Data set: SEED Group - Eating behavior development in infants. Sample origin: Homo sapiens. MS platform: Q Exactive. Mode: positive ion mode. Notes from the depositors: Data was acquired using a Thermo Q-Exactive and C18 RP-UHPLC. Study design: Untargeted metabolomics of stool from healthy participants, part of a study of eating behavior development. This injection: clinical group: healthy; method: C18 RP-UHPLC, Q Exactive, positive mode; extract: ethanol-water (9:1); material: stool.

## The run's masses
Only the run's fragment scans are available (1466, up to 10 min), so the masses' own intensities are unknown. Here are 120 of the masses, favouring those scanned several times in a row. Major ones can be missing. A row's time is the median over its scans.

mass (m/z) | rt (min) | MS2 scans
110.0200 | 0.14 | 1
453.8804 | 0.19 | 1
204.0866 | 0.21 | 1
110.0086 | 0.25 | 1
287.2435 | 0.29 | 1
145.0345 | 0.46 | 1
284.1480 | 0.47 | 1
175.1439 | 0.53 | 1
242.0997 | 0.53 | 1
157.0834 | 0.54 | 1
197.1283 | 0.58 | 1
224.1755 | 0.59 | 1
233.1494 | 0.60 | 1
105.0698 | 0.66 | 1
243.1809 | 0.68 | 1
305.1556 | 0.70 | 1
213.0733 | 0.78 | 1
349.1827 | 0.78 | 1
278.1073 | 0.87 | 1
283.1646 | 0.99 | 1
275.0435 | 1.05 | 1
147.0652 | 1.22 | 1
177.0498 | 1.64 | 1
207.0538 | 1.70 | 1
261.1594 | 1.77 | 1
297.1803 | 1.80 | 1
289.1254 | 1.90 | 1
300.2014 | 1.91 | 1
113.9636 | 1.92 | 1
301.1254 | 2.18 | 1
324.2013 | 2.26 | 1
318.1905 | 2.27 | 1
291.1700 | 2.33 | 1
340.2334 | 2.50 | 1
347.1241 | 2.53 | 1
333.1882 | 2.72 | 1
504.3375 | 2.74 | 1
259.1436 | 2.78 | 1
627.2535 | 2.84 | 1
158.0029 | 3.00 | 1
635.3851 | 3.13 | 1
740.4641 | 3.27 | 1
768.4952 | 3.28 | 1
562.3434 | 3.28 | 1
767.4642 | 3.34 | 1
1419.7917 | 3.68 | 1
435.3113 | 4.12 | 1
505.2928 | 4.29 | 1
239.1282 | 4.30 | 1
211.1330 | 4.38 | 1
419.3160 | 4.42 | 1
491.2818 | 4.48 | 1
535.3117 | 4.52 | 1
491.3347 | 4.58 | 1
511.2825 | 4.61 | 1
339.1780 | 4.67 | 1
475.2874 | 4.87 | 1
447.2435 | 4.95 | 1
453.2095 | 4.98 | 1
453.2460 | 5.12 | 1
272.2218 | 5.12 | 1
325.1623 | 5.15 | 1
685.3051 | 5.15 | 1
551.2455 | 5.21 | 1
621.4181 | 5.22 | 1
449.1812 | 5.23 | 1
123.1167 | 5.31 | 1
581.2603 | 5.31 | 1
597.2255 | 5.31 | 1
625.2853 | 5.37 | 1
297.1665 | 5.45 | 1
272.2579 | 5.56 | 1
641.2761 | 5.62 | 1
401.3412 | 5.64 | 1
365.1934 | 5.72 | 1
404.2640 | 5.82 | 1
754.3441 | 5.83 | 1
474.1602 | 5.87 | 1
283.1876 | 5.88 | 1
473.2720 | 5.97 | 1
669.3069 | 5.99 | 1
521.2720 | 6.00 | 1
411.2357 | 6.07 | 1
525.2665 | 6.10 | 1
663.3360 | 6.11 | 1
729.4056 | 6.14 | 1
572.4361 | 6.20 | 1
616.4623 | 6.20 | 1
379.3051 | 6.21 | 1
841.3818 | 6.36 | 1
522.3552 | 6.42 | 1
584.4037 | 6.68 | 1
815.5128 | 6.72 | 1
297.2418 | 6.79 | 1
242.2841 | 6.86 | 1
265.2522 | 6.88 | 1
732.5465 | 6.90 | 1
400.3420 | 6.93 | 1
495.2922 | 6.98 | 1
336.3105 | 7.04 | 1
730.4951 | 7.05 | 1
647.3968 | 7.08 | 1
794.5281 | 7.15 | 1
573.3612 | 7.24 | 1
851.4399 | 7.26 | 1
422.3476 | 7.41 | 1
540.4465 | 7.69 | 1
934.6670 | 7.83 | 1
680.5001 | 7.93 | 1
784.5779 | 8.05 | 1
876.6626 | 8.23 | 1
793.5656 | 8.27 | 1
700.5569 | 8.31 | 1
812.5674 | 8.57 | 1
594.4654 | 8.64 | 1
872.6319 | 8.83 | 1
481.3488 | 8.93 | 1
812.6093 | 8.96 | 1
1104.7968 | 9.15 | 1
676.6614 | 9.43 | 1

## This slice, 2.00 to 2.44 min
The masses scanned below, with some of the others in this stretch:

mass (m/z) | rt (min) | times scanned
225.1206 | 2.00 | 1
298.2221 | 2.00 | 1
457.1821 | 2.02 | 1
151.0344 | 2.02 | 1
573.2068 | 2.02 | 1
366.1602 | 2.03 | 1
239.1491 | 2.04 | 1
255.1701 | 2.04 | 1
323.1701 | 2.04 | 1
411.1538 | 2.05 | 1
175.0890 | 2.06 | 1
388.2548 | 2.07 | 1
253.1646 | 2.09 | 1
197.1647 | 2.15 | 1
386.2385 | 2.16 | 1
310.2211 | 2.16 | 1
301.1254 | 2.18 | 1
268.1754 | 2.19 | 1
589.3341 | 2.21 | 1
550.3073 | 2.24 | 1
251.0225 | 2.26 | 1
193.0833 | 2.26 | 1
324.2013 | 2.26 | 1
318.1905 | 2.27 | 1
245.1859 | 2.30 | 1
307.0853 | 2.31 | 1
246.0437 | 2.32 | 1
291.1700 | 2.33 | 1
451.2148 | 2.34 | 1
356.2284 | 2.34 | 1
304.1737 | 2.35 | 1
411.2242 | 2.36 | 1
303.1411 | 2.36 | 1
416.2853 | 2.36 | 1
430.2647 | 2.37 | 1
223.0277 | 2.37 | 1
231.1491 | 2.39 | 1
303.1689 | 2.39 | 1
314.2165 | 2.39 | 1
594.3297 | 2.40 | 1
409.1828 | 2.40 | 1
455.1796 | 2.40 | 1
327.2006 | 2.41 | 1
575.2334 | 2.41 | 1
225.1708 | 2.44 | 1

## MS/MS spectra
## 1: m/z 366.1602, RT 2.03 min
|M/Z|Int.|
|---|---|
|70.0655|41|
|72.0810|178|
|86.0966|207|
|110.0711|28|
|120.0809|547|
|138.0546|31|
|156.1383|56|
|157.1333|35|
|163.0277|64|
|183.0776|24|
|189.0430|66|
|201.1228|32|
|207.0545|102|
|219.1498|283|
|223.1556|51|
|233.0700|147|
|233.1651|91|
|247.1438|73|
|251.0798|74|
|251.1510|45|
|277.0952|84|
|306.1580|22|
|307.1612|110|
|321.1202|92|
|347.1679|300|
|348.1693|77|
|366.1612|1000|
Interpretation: Low-mass fragments fit 156.1383 C9H18NO+, 120.0809 C8H10N+, 110.0711 C5H8N3+, 86.0966 C5H12N+, 72.0810 C4H10N+, 70.0655 C4H8N+. No confident formula. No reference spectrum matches.

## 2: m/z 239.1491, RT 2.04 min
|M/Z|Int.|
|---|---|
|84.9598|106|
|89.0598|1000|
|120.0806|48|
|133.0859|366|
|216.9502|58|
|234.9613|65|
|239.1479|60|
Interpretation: Likely pentaethylene glycol, OCCOCCOCCOCCOCCO (C10H22O6, [M+H]+). Estimated probability 0.85. Likely class: Organooxygen compounds.
Fragment ions:
- 89.0598 C4H9O2+ from *CCOCCO
- 239.1479 precursor
Structure candidates for C10H22O6 [M+H]+, most likely first:
- pentaethylene glycol, OCCOCCOCCOCCOCCO: 85%
- none of these: 15%

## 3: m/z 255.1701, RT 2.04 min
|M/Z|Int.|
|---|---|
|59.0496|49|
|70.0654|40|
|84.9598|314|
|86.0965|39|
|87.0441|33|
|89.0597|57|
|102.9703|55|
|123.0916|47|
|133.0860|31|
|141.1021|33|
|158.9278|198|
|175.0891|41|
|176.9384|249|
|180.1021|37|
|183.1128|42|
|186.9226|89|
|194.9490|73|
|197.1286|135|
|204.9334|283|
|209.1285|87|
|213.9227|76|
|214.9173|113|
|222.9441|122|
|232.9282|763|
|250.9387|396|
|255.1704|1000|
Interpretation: Best ion formula, uncertain: C13H23N2O3+. This scan alone may not settle the call. Some main peaks are unassigned, so the spectrum may be mixed.

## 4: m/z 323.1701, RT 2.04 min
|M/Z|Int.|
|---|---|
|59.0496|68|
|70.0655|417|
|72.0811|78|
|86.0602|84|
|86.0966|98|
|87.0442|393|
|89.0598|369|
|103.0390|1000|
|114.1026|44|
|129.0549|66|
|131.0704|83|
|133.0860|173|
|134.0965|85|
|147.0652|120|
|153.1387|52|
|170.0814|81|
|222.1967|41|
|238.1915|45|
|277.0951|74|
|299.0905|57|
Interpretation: Low-mass fragments fit 170.0814 C8H12NO3+, 153.1387 C9H17N2+, 134.0965 C9H12N+, 131.0704 C6H11O3+, 129.0549 C6H9O3+, 103.0390 C4H7O3+, 89.0598 C4H9O2+, 87.0442 C4H7O2+, 86.0966 C5H12N+, 86.0602 C4H8NO+, 72.0811 C4H10N+, 70.0655 C4H8N+, 59.0496 C3H7O+. No confident formula. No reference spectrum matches.

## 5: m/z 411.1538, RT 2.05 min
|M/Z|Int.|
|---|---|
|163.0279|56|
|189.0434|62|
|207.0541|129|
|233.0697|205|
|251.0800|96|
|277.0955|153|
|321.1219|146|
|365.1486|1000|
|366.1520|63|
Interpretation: Precursor loses CH2O2 to 365.1486. Ranked ion formulas (unconfirmed): C14H27N4O8S+ 0.17. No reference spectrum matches.

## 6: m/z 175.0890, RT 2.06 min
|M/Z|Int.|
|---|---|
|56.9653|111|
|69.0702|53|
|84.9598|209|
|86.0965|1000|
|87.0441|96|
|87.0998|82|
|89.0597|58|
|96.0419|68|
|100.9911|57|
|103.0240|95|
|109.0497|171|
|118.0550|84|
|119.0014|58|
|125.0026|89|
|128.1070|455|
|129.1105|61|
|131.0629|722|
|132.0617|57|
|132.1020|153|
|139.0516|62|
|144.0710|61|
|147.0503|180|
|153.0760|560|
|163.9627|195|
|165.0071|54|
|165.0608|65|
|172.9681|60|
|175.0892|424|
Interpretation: Low-mass fragments fit 128.1070 C7H14NO+, 86.0965 C5H12N+, 69.0702 C5H9+. No confident formula. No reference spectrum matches.

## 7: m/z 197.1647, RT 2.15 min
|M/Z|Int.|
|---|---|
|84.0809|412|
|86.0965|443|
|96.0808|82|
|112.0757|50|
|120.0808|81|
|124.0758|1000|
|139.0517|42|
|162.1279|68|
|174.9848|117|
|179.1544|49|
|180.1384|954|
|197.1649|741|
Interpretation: Ion formula C11H21N2O+; adduct and structure open. Estimated probability 0.95.
Fragment ions:
- 84.0809 C5H10N+ (loss of C6H11NO)
- 86.0965 C5H12N+ (loss of C6H9NO)
- 96.0808 C6H10N+ (loss of C5H11NO)
- 112.0757 C6H10NO+ (loss of C5H11N)
- 120.0808 C8H10N+
- 124.0758 C7H10NO+ (loss of C4H11N)
- 162.1279 C11H16N+ (loss of H2O + NH3)
- 179.1544 C11H19N2+ (loss of H2O)
- 180.1384 C11H18NO+ (loss of NH3)
- 197.1649 precursor

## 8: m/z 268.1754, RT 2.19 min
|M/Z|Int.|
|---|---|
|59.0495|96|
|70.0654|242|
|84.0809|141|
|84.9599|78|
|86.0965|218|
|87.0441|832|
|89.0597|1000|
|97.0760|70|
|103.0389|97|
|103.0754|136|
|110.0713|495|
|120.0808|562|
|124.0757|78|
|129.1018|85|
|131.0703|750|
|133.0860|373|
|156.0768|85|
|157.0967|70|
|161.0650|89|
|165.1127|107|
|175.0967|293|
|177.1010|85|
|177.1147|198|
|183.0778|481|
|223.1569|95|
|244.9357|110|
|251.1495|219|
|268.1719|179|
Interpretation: Ion formula C11H26NO6+; adduct and structure open. Estimated probability 0.98.
Fragment ions:
- 59.0495 C3H7O+
- 87.0441 C4H7O2+
- 89.0597 C4H9O2+ (loss of C7H17NO4)
- 103.0389 C4H7O3+
- 103.0754 C5H11O2+ (loss of C6H15NO4)
- 131.0703 C6H11O3+
- 165.1127 C7H17O4+ (loss of C4H9NO2)
- 175.0967 C8H15O4+
- 177.1147 C11H15NO+•
- 251.1495 C11H23O6+ (loss of NH3)

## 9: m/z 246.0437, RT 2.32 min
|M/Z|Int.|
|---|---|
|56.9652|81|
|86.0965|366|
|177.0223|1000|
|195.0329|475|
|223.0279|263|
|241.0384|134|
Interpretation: Reads as calcium adduct ion (CaC11H12NO3+). Estimated probability 0.63.

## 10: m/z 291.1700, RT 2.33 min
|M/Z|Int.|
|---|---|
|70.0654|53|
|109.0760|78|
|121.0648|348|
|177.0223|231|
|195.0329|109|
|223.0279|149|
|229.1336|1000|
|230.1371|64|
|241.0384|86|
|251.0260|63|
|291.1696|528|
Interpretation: Ion C16H23N2O3+, likely [M+H]+ of C16H22N2O3; structure open. This scan alone may not settle the call. Estimated probability 0.80.
Fragment ions:
- 70.0654 C4H8N+
- 109.0760 C6H9N2+ (loss of C10H14O3)
- 121.0648 C8H9O+ (loss of C8H14N2O2)
- 229.1336 C14H17N2O+ (loss of C2H6O2)
- 291.1696 precursor
Structure candidates for C16H22N2O3 [M+H]+, most likely first:
- CN1CCC(C(=O)NC(Cc2ccccc2)C(=O)O)CC1: 9%
- 3-phenyl-2-[(2-piperidin-4-ylacetyl)amino]propanoic acid, O=C(CC1CCNCC1)NC(Cc1ccccc1)C(=O)O (in silico): 4%
- 3-phenyl-2-(3-pyrrolidin-3-ylpropanoylamino)propanoic acid, O=C(CCC1CCNC1)NC(Cc1ccccc1)C(=O)O: 3%
- none of these: 84%

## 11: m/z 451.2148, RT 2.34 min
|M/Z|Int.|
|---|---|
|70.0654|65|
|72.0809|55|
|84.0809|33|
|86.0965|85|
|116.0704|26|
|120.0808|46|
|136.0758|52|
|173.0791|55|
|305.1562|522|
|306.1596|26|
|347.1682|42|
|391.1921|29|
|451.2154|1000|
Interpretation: Precursor loses C6H10O4 to 305.1562. Low-mass fragments fit 136.0758 C8H10NO+, 120.0808 C8H10N+, 86.0965 C5H12N+, 84.0809 C5H10N+, 72.0809 C4H10N+, 70.0654 C4H8N+. No confident formula. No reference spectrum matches.

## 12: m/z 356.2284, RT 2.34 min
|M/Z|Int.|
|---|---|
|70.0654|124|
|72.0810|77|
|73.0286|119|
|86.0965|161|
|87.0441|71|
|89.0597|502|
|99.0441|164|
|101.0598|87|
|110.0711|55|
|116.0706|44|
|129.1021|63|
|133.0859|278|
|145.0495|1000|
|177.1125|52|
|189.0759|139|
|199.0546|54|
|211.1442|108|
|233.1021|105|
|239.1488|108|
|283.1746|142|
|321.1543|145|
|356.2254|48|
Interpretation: Ion C15H34NO8+, likely [M+NH4]+ of C15H30O8; structure open. Estimated probability 0.78.
Fragment ions:
- 73.0286 C3H5O2+
- 87.0441 C4H7O2+
- 89.0597 C4H9O2+
- 99.0441 C5H7O2+
- 101.0598 C5H9O2+
- 145.0495 C6H9O4+
- 177.1125 C8H17O4+ (loss of C7H17NO4)
- 189.0759 C8H13O5+
- 239.1488 C10H23O6+ (loss of C5H11NO2)
- 283.1746 C12H27O7+ (loss of C3H7NO)
- 356.2254 precursor
Structure candidates for C15H30O8 [M+NH4]+, most likely first:
- CCOC(=O)CCOCCOCCOCCOCCOCCO: 11%
- none of these: 89%

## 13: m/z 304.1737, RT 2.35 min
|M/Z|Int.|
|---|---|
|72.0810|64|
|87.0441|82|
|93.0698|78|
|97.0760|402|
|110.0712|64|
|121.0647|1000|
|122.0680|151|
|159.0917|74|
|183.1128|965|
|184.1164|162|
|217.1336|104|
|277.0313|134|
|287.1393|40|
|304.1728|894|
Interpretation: Best ion formula, uncertain: C17H23N2O3+. The selected precursor is its M+1 isotope peak. Estimated probability 0.69.

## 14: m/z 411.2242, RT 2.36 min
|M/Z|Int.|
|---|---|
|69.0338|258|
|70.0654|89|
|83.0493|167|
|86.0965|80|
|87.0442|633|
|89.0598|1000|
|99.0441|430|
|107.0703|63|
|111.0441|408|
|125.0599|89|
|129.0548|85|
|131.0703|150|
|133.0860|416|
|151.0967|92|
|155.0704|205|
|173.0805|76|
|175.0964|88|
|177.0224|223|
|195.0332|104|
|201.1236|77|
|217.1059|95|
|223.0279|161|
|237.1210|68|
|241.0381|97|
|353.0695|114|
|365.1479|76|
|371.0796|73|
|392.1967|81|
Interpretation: Ion C18H35O10+, likely [M+H]+ of C18H34O10; structure open. Estimated probability 0.85.
Fragment ions:
- 69.0338 C4H5O+
- 83.0493 C5H7O+
- 87.0442 C4H7O2+
- 89.0598 C4H9O2+
- 99.0441 C5H7O2+
- 107.0703 C4H11O3+
- 111.0441 C6H7O2+
- 125.0599 C7H9O2+
- 129.0548 C6H9O3+
- 131.0703 C6H11O3+
- 151.0967 C6H15O4+
- 155.0704 C8H11O3+
- 173.0805 C8H13O4+
- 175.0964 C8H15O4+
Structure candidates for C18H34O10 [M+H]+, most likely first:
- OCCOCCOCCOC1COC2C(OCCOCCOCCO)COC12 (in silico): 10%
- none of these: 90%

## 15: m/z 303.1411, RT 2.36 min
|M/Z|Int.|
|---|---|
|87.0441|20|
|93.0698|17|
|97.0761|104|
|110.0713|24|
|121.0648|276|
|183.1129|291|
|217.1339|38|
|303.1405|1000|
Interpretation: Ion formula C12H24NaO7+; adduct and structure open. Another ion of the same compound would help confirm this.

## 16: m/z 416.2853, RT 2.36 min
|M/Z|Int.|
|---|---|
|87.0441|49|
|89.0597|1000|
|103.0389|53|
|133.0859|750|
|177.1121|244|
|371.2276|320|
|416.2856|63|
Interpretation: Ion C18H42NO9+, likely [M+NH4]+ of C18H38O9; structure open. Estimated probability 0.84. Likely class: Organooxygen compounds.
Fragment ions:
- 87.0441 C4H7O2+
- 89.0597 C4H9O2+
- 103.0389 C4H7O3+
- 177.1121 C8H17O4+
- 371.2276 C16H35O9+ (loss of C2H7N)
- 416.2856 precursor
Structure candidates for C18H38O9 [M+NH4]+, most likely first:
- 3,6,9,12,15,18,21,24-octaoxahexacosan-1-ol, CCOCCOCCOCCOCCOCCOCCOCCOCCO: 41%
- none of these: 59%

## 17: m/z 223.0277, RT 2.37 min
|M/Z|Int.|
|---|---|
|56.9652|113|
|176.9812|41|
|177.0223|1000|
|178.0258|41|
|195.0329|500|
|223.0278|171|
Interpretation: Reads as calcium adduct ion (CaC9H11O4+). Estimated probability 0.56.

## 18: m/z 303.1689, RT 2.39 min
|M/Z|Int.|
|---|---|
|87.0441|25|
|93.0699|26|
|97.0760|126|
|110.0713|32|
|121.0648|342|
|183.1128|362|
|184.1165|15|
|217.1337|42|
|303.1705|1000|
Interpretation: Ion C17H23N2O3+, likely [M+H]+ of C17H22N2O3; structure open. Estimated probability 0.77.
Fragment ions:
- 87.0441 C4H7O2+
- 93.0699 C7H9+
- 97.0760 C5H9N2+
- 121.0648 C8H9O+ (loss of C9H14N2O2)
- 183.1128 C9H15N2O2+ (loss of C8H8O)
- 217.1337 C13H17N2O+ (loss of C4H6O2)
- 303.1705 precursor

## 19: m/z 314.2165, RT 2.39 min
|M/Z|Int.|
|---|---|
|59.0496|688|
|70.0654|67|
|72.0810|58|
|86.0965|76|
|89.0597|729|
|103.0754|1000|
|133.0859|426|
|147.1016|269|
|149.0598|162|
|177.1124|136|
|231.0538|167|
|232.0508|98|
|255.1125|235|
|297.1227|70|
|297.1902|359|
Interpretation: Likely hexaethylene glycol monomethyl ether, COCCOCCOCCOCCOCCOCCO (C13H28O7, [M+NH4]+). Estimated probability 0.77. Likely class: Organooxygen compounds.
Fragment ions:
- 59.0496 C3H7O+
- 89.0597 C4H9O2+
- 103.0754 C5H11O2+ from *CCOCCOC
- 147.1016 C7H15O3+ from *CCOCCOCCOC
- 149.0598 C9H9O2+
- 297.1902 C13H29O7+ (loss of NH3)
Structure candidates for C13H28O7 [M+NH4]+, most likely first:
- hexaethylene glycol monomethyl ether, COCCOCCOCCOCCOCCOCCO: 77%
- none of these: 23%

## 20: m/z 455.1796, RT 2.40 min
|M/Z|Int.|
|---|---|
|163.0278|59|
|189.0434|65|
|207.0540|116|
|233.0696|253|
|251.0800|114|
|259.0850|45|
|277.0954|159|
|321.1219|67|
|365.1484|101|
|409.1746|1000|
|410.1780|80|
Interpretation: Likely metal adduct ion. Estimated probability 0.56.

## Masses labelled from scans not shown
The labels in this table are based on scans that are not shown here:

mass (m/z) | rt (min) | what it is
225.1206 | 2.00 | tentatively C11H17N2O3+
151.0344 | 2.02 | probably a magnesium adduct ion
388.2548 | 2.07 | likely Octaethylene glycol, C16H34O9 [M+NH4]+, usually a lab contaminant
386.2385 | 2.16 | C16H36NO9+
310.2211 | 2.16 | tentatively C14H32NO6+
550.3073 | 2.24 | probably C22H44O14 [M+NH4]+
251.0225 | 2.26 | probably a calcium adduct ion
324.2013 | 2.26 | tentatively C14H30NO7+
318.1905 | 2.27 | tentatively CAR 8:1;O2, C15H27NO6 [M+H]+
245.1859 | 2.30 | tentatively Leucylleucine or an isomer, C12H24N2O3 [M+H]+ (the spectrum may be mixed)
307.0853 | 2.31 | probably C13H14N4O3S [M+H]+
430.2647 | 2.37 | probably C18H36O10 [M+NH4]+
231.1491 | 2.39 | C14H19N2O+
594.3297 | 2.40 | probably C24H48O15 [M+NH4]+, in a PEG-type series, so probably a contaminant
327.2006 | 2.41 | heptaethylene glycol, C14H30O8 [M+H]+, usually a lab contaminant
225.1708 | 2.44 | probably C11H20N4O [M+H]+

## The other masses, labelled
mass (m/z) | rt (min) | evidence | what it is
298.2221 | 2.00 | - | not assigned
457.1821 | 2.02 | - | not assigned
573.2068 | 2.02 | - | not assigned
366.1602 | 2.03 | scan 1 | not assigned
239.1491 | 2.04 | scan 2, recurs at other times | likely pentaethylene glycol, C10H22O6 [M+H]+, usually a lab contaminant (perhaps background, or a peak's tail)
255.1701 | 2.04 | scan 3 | tentatively C13H23N2O3+ (the spectrum may be mixed)
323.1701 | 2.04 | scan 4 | not assigned
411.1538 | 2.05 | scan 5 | not assigned
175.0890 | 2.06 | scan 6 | not assigned
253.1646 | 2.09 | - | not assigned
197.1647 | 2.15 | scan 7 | C11H21N2O+
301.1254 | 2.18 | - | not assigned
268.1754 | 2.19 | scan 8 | C11H26NO6+
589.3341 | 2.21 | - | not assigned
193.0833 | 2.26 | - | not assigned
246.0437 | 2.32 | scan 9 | probably a calcium adduct ion
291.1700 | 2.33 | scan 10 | probably C16H22N2O3 [M+H]+
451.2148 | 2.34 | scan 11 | not assigned
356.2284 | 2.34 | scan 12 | probably C15H30O8 [M+NH4]+
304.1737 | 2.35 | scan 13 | perhaps an isotope peak of C17H23N2O3+
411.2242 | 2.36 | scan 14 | probably C18H34O10 [M+H]+
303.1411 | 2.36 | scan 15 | probably C12H24NaO7+
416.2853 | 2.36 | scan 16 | probably C18H38O9 [M+NH4]+
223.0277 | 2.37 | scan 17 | probably a calcium adduct ion
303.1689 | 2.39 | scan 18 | probably C17H22N2O3 [M+H]+
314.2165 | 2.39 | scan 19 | likely hexaethylene glycol monomethyl ether, C13H28O7 [M+NH4]+, usually a lab contaminant
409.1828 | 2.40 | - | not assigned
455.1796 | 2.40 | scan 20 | probably a metal adduct ion
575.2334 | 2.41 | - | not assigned